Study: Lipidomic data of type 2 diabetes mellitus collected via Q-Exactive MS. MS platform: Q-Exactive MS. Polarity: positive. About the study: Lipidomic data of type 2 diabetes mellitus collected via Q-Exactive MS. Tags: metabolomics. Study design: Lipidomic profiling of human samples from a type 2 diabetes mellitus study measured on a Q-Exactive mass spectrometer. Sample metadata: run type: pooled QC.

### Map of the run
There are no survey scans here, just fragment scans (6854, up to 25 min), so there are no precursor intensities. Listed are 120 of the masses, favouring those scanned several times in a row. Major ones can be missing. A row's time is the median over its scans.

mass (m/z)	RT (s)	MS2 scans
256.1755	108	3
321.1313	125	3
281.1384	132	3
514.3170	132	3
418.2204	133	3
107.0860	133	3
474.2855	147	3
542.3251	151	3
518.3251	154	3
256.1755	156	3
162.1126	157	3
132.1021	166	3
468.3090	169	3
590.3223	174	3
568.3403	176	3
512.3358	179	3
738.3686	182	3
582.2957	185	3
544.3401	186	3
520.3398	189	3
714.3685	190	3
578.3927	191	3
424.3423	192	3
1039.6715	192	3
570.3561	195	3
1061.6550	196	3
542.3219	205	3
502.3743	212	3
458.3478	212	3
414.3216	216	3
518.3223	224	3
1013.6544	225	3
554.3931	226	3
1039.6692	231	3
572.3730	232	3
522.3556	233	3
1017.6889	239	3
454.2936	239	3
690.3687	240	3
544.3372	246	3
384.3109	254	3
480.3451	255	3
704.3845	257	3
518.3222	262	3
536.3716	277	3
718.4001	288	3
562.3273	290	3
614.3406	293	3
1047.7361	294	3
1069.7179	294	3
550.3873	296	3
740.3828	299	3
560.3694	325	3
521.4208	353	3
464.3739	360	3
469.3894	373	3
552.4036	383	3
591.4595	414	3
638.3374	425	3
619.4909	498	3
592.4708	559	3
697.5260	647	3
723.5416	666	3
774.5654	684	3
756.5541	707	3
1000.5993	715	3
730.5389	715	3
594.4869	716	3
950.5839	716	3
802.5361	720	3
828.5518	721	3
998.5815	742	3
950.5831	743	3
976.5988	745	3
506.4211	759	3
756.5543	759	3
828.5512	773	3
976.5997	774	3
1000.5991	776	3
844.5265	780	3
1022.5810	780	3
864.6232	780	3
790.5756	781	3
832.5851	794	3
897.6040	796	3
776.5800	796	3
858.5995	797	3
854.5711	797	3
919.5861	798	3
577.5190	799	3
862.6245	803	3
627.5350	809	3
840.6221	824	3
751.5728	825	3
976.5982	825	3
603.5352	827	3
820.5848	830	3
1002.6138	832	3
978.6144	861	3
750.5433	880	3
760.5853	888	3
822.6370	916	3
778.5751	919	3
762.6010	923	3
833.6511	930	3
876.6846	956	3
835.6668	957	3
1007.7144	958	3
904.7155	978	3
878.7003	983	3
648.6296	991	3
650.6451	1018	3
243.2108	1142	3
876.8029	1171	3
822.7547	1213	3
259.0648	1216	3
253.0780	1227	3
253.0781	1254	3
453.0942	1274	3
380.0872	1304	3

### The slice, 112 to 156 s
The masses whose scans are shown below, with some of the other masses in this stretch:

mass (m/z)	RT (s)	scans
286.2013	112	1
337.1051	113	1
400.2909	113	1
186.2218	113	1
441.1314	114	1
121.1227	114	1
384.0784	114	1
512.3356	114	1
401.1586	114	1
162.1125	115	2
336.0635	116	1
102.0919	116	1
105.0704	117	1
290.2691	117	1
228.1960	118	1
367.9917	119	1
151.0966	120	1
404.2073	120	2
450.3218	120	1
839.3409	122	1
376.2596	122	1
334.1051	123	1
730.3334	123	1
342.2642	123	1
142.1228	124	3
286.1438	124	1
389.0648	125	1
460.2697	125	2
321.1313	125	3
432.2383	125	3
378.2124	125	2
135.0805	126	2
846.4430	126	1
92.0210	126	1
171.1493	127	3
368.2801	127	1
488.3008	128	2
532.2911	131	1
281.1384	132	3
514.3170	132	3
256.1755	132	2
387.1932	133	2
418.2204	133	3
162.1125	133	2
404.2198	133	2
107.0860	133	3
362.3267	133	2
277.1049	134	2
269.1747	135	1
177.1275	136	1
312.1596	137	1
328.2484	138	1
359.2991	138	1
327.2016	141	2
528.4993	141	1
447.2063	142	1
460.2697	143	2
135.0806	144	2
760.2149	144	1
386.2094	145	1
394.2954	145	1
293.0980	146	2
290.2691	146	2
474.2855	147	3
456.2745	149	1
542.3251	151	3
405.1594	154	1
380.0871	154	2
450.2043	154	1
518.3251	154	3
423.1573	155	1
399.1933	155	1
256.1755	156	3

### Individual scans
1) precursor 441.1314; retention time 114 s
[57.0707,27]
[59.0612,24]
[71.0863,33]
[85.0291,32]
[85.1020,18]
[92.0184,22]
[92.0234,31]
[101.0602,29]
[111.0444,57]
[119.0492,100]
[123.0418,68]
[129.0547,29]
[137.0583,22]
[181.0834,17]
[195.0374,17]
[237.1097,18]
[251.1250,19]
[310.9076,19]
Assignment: By mass alone: 129.0547 C6H9O3+, 119.0492 C8H7O+, 111.0444 C6H7O2+, 101.0602 C5H9O2+, 85.1020 C6H13+, 85.0291 C4H5O2+, 71.0863 C5H11+.

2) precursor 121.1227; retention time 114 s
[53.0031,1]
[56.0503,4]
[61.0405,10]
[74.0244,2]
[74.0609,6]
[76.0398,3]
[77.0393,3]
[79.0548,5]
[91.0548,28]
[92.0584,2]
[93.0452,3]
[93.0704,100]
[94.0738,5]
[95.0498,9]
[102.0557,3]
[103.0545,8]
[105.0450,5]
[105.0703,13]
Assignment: Not annotated.

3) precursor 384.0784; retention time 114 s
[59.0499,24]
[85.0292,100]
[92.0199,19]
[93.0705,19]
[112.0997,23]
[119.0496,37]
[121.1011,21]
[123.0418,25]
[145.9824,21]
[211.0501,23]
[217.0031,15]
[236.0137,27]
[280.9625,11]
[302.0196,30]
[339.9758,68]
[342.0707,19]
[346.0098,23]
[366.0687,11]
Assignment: Neutral losses: H2O to 366.0687. By mass alone: 93.0705 C7H9+, 85.0292 C4H5O2+.

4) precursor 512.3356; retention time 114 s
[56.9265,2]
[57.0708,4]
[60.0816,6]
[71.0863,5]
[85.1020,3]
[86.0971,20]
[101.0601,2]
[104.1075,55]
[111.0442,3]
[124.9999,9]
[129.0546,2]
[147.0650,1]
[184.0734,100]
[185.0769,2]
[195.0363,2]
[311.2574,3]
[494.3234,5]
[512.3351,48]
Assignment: A weak lead: LPC 16:0;O, C24H50NO8P, [M+H]+.
Fragment ions:
  57.0708 C4H9+
  60.0816 C3H10N+
  71.0863 C5H11+
  86.0971 C5H12N+
  104.1075 C5H14NO+
  124.9999 C2H6O4P+
  184.0734 C5H15NO4P+
  512.3351 precursor

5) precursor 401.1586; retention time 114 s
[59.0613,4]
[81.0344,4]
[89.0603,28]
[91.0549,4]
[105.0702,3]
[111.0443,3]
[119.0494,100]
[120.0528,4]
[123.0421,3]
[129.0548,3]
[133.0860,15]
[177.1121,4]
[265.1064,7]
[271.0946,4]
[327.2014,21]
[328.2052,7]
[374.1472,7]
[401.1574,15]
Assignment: Ion formula probably C22H25O7+. This scan alone may not settle the call.
Fragment ions:
  89.0603 C4H9O2+
  91.0549 C7H7+
  119.0494 C8H7O+
  133.0860 C6H13O3+
  401.1574 precursor

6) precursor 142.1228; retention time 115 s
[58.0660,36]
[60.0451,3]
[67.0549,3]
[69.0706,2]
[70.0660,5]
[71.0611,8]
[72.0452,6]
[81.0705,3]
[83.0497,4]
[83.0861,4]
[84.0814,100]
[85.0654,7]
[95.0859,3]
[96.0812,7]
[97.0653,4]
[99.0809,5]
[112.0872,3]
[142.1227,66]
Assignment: C8H16NO+; most likely C8H15NO as [M+H]+. No structure assigned.
Fragment ions:
  58.0660 C3H8N+ loss of C5H8O
  70.0660 C4H8N+ loss of C4H8O
  72.0452 C3H6NO+ loss of C5H10
  83.0861 C6H11+ loss of C2H5NO
  84.0814 C5H10N+ loss of C3H6O
  85.0654 C5H9O+ loss of C3H7N
  96.0812 C6H10N+ loss of C2H6O
  99.0809 C6H11O+ loss of C2H5N
  142.1227 precursor

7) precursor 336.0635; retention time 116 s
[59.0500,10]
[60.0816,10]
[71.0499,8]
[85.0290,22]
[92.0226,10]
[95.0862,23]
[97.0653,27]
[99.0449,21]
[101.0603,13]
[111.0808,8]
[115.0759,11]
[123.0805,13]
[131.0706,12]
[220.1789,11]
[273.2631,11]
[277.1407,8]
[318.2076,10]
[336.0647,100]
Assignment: By mass alone: 131.0706 C6H11O3+, 123.0805 C8H11O+, 115.0759 C6H11O2+, 111.0808 C7H11O+, 101.0603 C5H9O2+, 97.0653 C6H9O+, 95.0862 C7H11+, 85.0290 C4H5O2+. Formula candidates: C16H15ClNO5+ 0.14.

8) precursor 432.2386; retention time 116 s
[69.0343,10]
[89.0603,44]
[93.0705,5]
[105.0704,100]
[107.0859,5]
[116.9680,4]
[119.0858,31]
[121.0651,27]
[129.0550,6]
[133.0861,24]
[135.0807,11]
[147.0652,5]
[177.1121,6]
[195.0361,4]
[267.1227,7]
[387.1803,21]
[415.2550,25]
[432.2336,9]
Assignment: Ion formula probably C24H34NO6+.
Fragment ions:
  69.0343 C4H5O+
  93.0705 C7H9+
  105.0704 C8H9+
  107.0859 C8H11+
  119.0858 C9H11+
  121.0651 C8H9O+
  129.0550 C6H9O3+
  135.0807 C9H11O+
  147.0652 C6H11O4+
  267.1227 C14H19O5+ loss of C10H15NO

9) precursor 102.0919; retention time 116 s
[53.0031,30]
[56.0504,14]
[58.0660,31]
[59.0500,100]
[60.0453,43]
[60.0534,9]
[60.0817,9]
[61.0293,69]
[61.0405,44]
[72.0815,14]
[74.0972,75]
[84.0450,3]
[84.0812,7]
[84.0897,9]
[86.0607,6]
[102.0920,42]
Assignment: Ion formula probably C5H12NO+.
Fragment ions:
  56.0504 C3H6N+ loss of C2H6O
  58.0660 C3H8N+ loss of C2H4O
  59.0500 C3H7O+ loss of C2H5N
  60.0453 C2H6NO+ loss of C3H6
  60.0817 C3H10N+ loss of C2H2O
  72.0815 C4H10N+ loss of CH2O
  74.0972 C4H12N+ loss of CO
  84.0812 C5H10N+ loss of H2O
  86.0607 C4H8NO+ loss of CH4
  102.0920 precursor

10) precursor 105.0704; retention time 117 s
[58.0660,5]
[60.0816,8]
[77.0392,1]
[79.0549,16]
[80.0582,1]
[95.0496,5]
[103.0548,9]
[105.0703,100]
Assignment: Composition C8H9+; not identified further.

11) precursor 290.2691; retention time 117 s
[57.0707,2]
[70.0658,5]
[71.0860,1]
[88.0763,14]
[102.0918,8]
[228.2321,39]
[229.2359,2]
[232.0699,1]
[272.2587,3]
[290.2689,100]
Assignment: Tentatively 2-[decyl-[2-(2-hydroxyethoxy)ethyl]amino]ethanol, CCCCCCCCCCN(CCO)CCOCCO or a related isomer (C16H35NO3, [M+H]+). Class: Organonitrogen compounds.
Fragment ions:
  57.0707 C4H9+
  70.0658 C4H8N+
  88.0763 C4H10NO+
  102.0918 C5H12NO+ loss of C11H24O2
  228.2321 C14H30NO+ loss of C2H6O2
  272.2587 C16H34NO2+ loss of H2O
  290.2689 precursor

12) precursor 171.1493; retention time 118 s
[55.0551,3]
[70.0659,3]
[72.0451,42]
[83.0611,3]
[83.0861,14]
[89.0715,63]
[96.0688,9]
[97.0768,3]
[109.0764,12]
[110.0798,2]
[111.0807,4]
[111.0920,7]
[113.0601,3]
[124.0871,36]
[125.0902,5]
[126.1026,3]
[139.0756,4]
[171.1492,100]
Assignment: C9H19N2O+; most likely C9H18N2O as [M+H]+. No structure assigned.
Fragment ions:
  55.0551 C4H7+ loss of C5H12N2O
  70.0659 C4H8N+ loss of C5H11NO
  72.0451 C3H6NO+ loss of C6H13N
  83.0611 C4H7N2+ loss of C5H12O
  83.0861 C6H11+ loss of C3H8N2O
  89.0715 C3H9N2O+ loss of C6H10
  97.0768 C5H9N2+ loss of C4H10O
  109.0764 C6H9N2+
  111.0920 C6H11N2+ loss of C3H8O
  171.1492 precursor
Ranked candidates for C9H18N2O [M+H]+:
  3-Cyclohexyl-1,1-dimethylurea, CN(C)C(=O)NC1CCCCC1, p=0.27
  not listed, p=0.73

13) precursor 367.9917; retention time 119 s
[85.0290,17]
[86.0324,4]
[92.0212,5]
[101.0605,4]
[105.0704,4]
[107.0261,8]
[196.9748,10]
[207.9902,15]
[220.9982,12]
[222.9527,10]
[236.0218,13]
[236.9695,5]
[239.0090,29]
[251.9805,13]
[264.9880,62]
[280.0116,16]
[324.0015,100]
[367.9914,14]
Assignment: Likely iron adduct ion: FeC9H14NO11+.

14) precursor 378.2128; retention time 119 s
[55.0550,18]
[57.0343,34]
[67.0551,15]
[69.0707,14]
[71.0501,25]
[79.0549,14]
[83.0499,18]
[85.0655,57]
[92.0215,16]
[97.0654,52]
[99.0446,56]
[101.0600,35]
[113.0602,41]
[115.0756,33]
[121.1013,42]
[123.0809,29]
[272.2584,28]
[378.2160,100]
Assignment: Formula candidates: C17H32NO8+ 0.53. Assuming C17H32NO8+: assigned product ions: 123.0809 C8H11O+, 121.1013 C9H13+, 115.0756 C6H11O2+, 113.0602 C6H9O2+, 101.0600 C5H9O2+, 99.0446 C5H7O2+, 97.0654 C6H9O+, 85.0655 C5H9O+, 83.0499 C5H7O+, 79.0549 C6H7+, 71.0501 C4H7O+, 69.0707 C5H9+, 67.0551 C5H7+, 57.0343 C3H5O+, 55.0550 C4H7+.

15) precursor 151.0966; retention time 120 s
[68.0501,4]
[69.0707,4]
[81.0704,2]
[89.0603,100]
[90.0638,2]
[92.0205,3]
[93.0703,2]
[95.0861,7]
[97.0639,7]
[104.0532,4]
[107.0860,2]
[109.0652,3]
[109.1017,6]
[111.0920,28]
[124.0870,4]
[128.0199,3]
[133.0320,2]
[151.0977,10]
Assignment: Likely Triethylene glycol, OCCOCCOCCO (C6H14O4, [M+H]+). Class: Organooxygen compounds.
Fragment ions:
  69.0707 C5H9+
  89.0603 C4H9O2+ (piece *CCOCCO)
  151.0977 precursor
Ranked candidates for C6H14O4 [M+H]+:
  Triethylene glycol, OCCOCCOCCO, p=0.76
  not listed, p=0.24

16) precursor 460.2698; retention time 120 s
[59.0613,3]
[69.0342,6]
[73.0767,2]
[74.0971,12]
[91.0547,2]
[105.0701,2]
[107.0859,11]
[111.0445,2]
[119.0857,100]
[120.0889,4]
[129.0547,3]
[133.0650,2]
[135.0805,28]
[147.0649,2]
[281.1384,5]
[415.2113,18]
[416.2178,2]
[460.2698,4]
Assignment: Formula candidates: C26H38NO6+ 0.72. Assuming C26H38NO6+: assigned product ions: 281.1384 C15H21O5+, 135.0805 C9H11O+, 119.0857 C9H11+, 107.0859 C8H11+, 74.0971 C4H12N+, 69.0342 C4H5O+.

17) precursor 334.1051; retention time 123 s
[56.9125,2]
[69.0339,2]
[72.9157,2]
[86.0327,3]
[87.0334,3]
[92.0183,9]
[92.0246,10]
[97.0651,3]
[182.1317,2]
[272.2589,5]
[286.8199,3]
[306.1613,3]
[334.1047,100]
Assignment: Composition C18H17NNaO4+; not identified further. This ion alone may not settle the call.

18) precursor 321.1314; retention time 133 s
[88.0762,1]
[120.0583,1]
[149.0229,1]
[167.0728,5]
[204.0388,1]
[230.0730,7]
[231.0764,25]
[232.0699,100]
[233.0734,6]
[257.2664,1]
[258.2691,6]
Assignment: Composition C12H26KO7+; not identified further. This ion alone may not settle the call.

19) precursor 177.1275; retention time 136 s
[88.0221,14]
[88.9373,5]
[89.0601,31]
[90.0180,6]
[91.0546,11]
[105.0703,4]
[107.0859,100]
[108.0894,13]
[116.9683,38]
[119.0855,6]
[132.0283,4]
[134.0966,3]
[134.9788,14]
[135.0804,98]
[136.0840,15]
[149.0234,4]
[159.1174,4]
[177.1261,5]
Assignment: C12H17O+; most likely C12H16O as [M+H]+. No structure assigned.
Fragment ions:
  91.0546 C7H7+ loss of C5H10O
  107.0859 C8H11+ loss of C4H6O
  119.0855 C9H11+ loss of C3H6O
  135.0804 C9H11O+ loss of C3H6
  177.1261 precursor

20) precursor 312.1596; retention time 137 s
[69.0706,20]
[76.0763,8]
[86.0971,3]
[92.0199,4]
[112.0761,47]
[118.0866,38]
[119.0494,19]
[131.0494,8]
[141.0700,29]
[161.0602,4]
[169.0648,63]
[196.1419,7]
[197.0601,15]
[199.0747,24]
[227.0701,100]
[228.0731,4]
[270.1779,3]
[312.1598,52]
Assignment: [M+H]+ of C19H21NO3; best candidate, uncertain: Piperettine, O=C(C=CC=CC=Cc1ccc2c(c1)OCO2)N1CCCCC1. Class: Benzodioxoles.
Fragment ions:
  69.0706 C5H9+
  76.0763 C3H10NO+
  112.0761 C6H10NO+
  118.0866 C5H12NO2+ loss of C14H10O
  119.0494 C8H7O+ loss of C11H15NO2
  131.0494 C9H7O+ loss of C10H15NO2
  141.0700 C11H9+ loss of C8H13NO3
  169.0648 C12H9O+ loss of C7H13NO2
  197.0601 C13H9O2+ loss of C6H13NO
  227.0701 C14H11O3+ loss of C5H11N
  312.1598 precursor
Ranked candidates for C19H21NO3 [M+H]+:
  Piperettine, O=C(C=CC=CC=Cc1ccc2c(c1)OCO2)N1CCCCC1, p=0.69
  not listed, p=0.31

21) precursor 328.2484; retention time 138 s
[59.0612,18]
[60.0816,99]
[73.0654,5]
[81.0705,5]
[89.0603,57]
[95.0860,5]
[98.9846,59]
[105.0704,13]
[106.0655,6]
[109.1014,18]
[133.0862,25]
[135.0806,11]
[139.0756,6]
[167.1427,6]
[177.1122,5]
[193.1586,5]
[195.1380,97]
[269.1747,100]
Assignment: Ion formula probably C18H34NO4+. This scan alone may not settle the call.
Fragment ions:
  60.0816 C3H10N+
  73.0654 C4H9O+
  81.0705 C6H9+
  95.0860 C7H11+
  105.0704 C8H9+
  106.0655 C7H8N+
  109.1014 C8H13+
  135.0806 C9H11O+
  139.0756 C8H11O2+ loss of C10H23NO2
  167.1427 C11H19O+ loss of C7H15NO3
  193.1586 C13H21O+ loss of C5H13NO3
  195.1380 C12H19O2+ loss of C6H15NO2

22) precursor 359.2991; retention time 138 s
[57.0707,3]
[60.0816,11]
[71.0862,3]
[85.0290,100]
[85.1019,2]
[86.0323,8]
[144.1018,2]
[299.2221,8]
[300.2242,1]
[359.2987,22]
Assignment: Composition C20H40NO4+; not identified further. Class: Fatty Acyls. The selected precursor is its M+1 isotope peak.

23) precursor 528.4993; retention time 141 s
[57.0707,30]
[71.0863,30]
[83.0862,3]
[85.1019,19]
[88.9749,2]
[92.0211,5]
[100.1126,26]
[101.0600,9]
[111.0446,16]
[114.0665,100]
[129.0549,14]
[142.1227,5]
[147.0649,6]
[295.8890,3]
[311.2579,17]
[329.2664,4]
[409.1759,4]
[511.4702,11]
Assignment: Ion formula probably C32H66NO4+. Class: Fatty Acyls.
Fragment ions:
  57.0707 C4H9+
  71.0863 C5H11+
  85.1019 C6H13+
  101.0600 C5H9O2+
  111.0446 C6H7O2+
  129.0549 C6H9O3+
  147.0649 C6H11O4+

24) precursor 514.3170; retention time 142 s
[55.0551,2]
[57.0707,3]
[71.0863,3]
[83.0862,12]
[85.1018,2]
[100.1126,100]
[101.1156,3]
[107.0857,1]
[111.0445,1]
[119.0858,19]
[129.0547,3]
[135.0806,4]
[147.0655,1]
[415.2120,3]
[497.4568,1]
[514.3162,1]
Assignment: Ion formula probably C30H44NO6+.
Fragment ions:
  83.0862 C6H11+
  100.1126 C6H14N+
  119.0858 C9H11+
  514.3162 precursor

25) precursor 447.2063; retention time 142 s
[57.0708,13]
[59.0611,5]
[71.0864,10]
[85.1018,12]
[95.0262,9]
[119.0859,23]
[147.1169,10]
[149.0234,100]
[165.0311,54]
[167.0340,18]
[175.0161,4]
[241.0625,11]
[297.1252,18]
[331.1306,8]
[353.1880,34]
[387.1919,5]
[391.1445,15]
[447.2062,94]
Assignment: Neutral losses: C4H8 to 391.1445. By mass alone: 147.1169 C11H15+, 119.0859 C9H11+, 85.1018 C6H13+.

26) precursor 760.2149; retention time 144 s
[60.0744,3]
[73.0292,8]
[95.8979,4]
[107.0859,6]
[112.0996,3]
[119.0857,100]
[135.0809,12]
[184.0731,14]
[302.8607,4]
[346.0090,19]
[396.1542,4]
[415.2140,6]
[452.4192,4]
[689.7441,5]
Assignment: By mass alone: 135.0809 C9H11O+, 119.0857 C9H11+, 107.0859 C8H11+.

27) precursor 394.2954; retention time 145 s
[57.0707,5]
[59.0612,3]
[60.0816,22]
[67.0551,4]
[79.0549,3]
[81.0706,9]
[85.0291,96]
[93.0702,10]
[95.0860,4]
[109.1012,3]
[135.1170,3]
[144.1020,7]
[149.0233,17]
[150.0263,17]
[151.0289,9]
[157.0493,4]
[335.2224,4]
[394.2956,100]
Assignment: CAR 16:3, C23H39NO4, [M+H]+; acylcarnitine by its class-specific fragments.
Fragment ions:
  57.0707 C4H9+
  60.0816 C3H10N+
  67.0551 C5H7+
  81.0706 C6H9+
  85.0291 C4H5O2+
  93.0702 C7H9+
  95.0860 C7H11+
  144.1020 C7H14NO2+
  149.0233 C8H5O3+
  394.2956 precursor

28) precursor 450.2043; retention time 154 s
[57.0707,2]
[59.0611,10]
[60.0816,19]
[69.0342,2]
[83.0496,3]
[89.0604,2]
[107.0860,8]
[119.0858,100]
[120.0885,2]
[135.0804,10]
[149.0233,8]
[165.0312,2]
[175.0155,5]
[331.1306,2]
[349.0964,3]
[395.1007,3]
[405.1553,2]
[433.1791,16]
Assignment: Neutral losses: NH3 to 433.1791. By mass alone: 119.0858 C9H11+, 107.0860 C8H11+.

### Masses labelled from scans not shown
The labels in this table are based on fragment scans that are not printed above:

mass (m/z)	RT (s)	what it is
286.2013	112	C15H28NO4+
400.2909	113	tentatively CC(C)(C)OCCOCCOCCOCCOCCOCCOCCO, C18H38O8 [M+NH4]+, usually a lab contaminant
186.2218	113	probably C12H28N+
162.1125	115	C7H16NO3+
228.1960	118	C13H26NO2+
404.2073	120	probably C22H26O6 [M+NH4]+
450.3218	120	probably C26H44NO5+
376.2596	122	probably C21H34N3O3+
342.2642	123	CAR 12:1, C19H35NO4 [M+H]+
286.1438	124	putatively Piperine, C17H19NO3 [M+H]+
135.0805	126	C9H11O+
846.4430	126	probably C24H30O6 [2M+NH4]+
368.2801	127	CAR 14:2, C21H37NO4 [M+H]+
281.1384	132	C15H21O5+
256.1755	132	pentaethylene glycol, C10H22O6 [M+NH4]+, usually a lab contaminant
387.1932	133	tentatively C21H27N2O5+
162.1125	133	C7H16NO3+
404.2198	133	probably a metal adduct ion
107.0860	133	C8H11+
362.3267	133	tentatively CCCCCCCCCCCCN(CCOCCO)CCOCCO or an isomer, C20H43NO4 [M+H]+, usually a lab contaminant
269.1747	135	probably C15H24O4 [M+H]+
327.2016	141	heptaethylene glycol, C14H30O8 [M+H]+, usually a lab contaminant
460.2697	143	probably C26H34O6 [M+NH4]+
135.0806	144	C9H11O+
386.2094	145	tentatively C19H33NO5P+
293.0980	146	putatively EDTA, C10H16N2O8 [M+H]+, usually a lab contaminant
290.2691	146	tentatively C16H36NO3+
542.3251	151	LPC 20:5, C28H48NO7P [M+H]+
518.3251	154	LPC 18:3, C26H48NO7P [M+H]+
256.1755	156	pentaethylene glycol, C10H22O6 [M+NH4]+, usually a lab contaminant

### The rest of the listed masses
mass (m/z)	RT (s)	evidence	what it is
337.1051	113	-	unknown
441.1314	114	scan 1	unknown
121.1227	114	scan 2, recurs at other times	unknown (perhaps background, or a peak's tail)
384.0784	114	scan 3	unknown
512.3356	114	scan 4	tentatively LPC 16:0;O, C24H50NO8P [M+H]+
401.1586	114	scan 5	tentatively C22H25O7+
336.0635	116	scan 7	unknown
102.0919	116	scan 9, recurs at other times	tentatively C5H12NO+ (perhaps background, or a peak's tail)
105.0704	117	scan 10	probably C8H9+
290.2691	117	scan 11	tentatively 2-[decyl-[2-(2-hydroxyethoxy)ethyl]amino]ethanol or an isomer, C16H35NO3 [M+H]+, usually a lab contaminant
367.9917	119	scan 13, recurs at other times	probably an iron adduct ion (perhaps background, or a peak's tail)
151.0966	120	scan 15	likely Triethylene glycol, C6H14O4 [M+H]+, usually a lab contaminant
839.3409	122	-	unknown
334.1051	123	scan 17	probably C18H17NNaO4+
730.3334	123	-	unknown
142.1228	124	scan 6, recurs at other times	probably C8H15NO [M+H]+ (perhaps background, or a peak's tail)
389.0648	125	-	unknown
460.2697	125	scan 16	unknown
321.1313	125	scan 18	probably C12H26KO7+
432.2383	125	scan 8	tentatively C24H34NO6+
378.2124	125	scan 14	unknown
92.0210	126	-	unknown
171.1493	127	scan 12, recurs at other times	probably C9H18N2O [M+H]+ (perhaps background, or a peak's tail)
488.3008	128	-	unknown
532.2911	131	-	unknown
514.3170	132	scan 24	tentatively C30H44NO6+
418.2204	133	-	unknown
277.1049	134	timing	probably [M+K]+ of the molecule that gives 256.1755 (pentaethylene glycol), usually a lab contaminant
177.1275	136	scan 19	probably C12H16O [M+H]+
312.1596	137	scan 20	tentatively Piperettine, C19H21NO3 [M+H]+
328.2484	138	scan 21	tentatively C18H34NO4+
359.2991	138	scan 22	perhaps an isotope peak of C20H40NO4+
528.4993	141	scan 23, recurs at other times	tentatively C32H66NO4+ (perhaps background, or a peak's tail)
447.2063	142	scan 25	unknown
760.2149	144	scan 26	unknown
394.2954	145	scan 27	CAR 16:3, C23H39NO4 [M+H]+
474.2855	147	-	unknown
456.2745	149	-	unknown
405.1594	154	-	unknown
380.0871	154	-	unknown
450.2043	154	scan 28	unknown
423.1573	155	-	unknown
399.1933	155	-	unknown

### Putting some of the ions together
- At 132 s, 2 masses probably come from one molecule, pentaethylene glycol (C10H22O6), usually a lab contaminant: 256.1755 [M+NH4]+ and 277.1049 [M+K]+.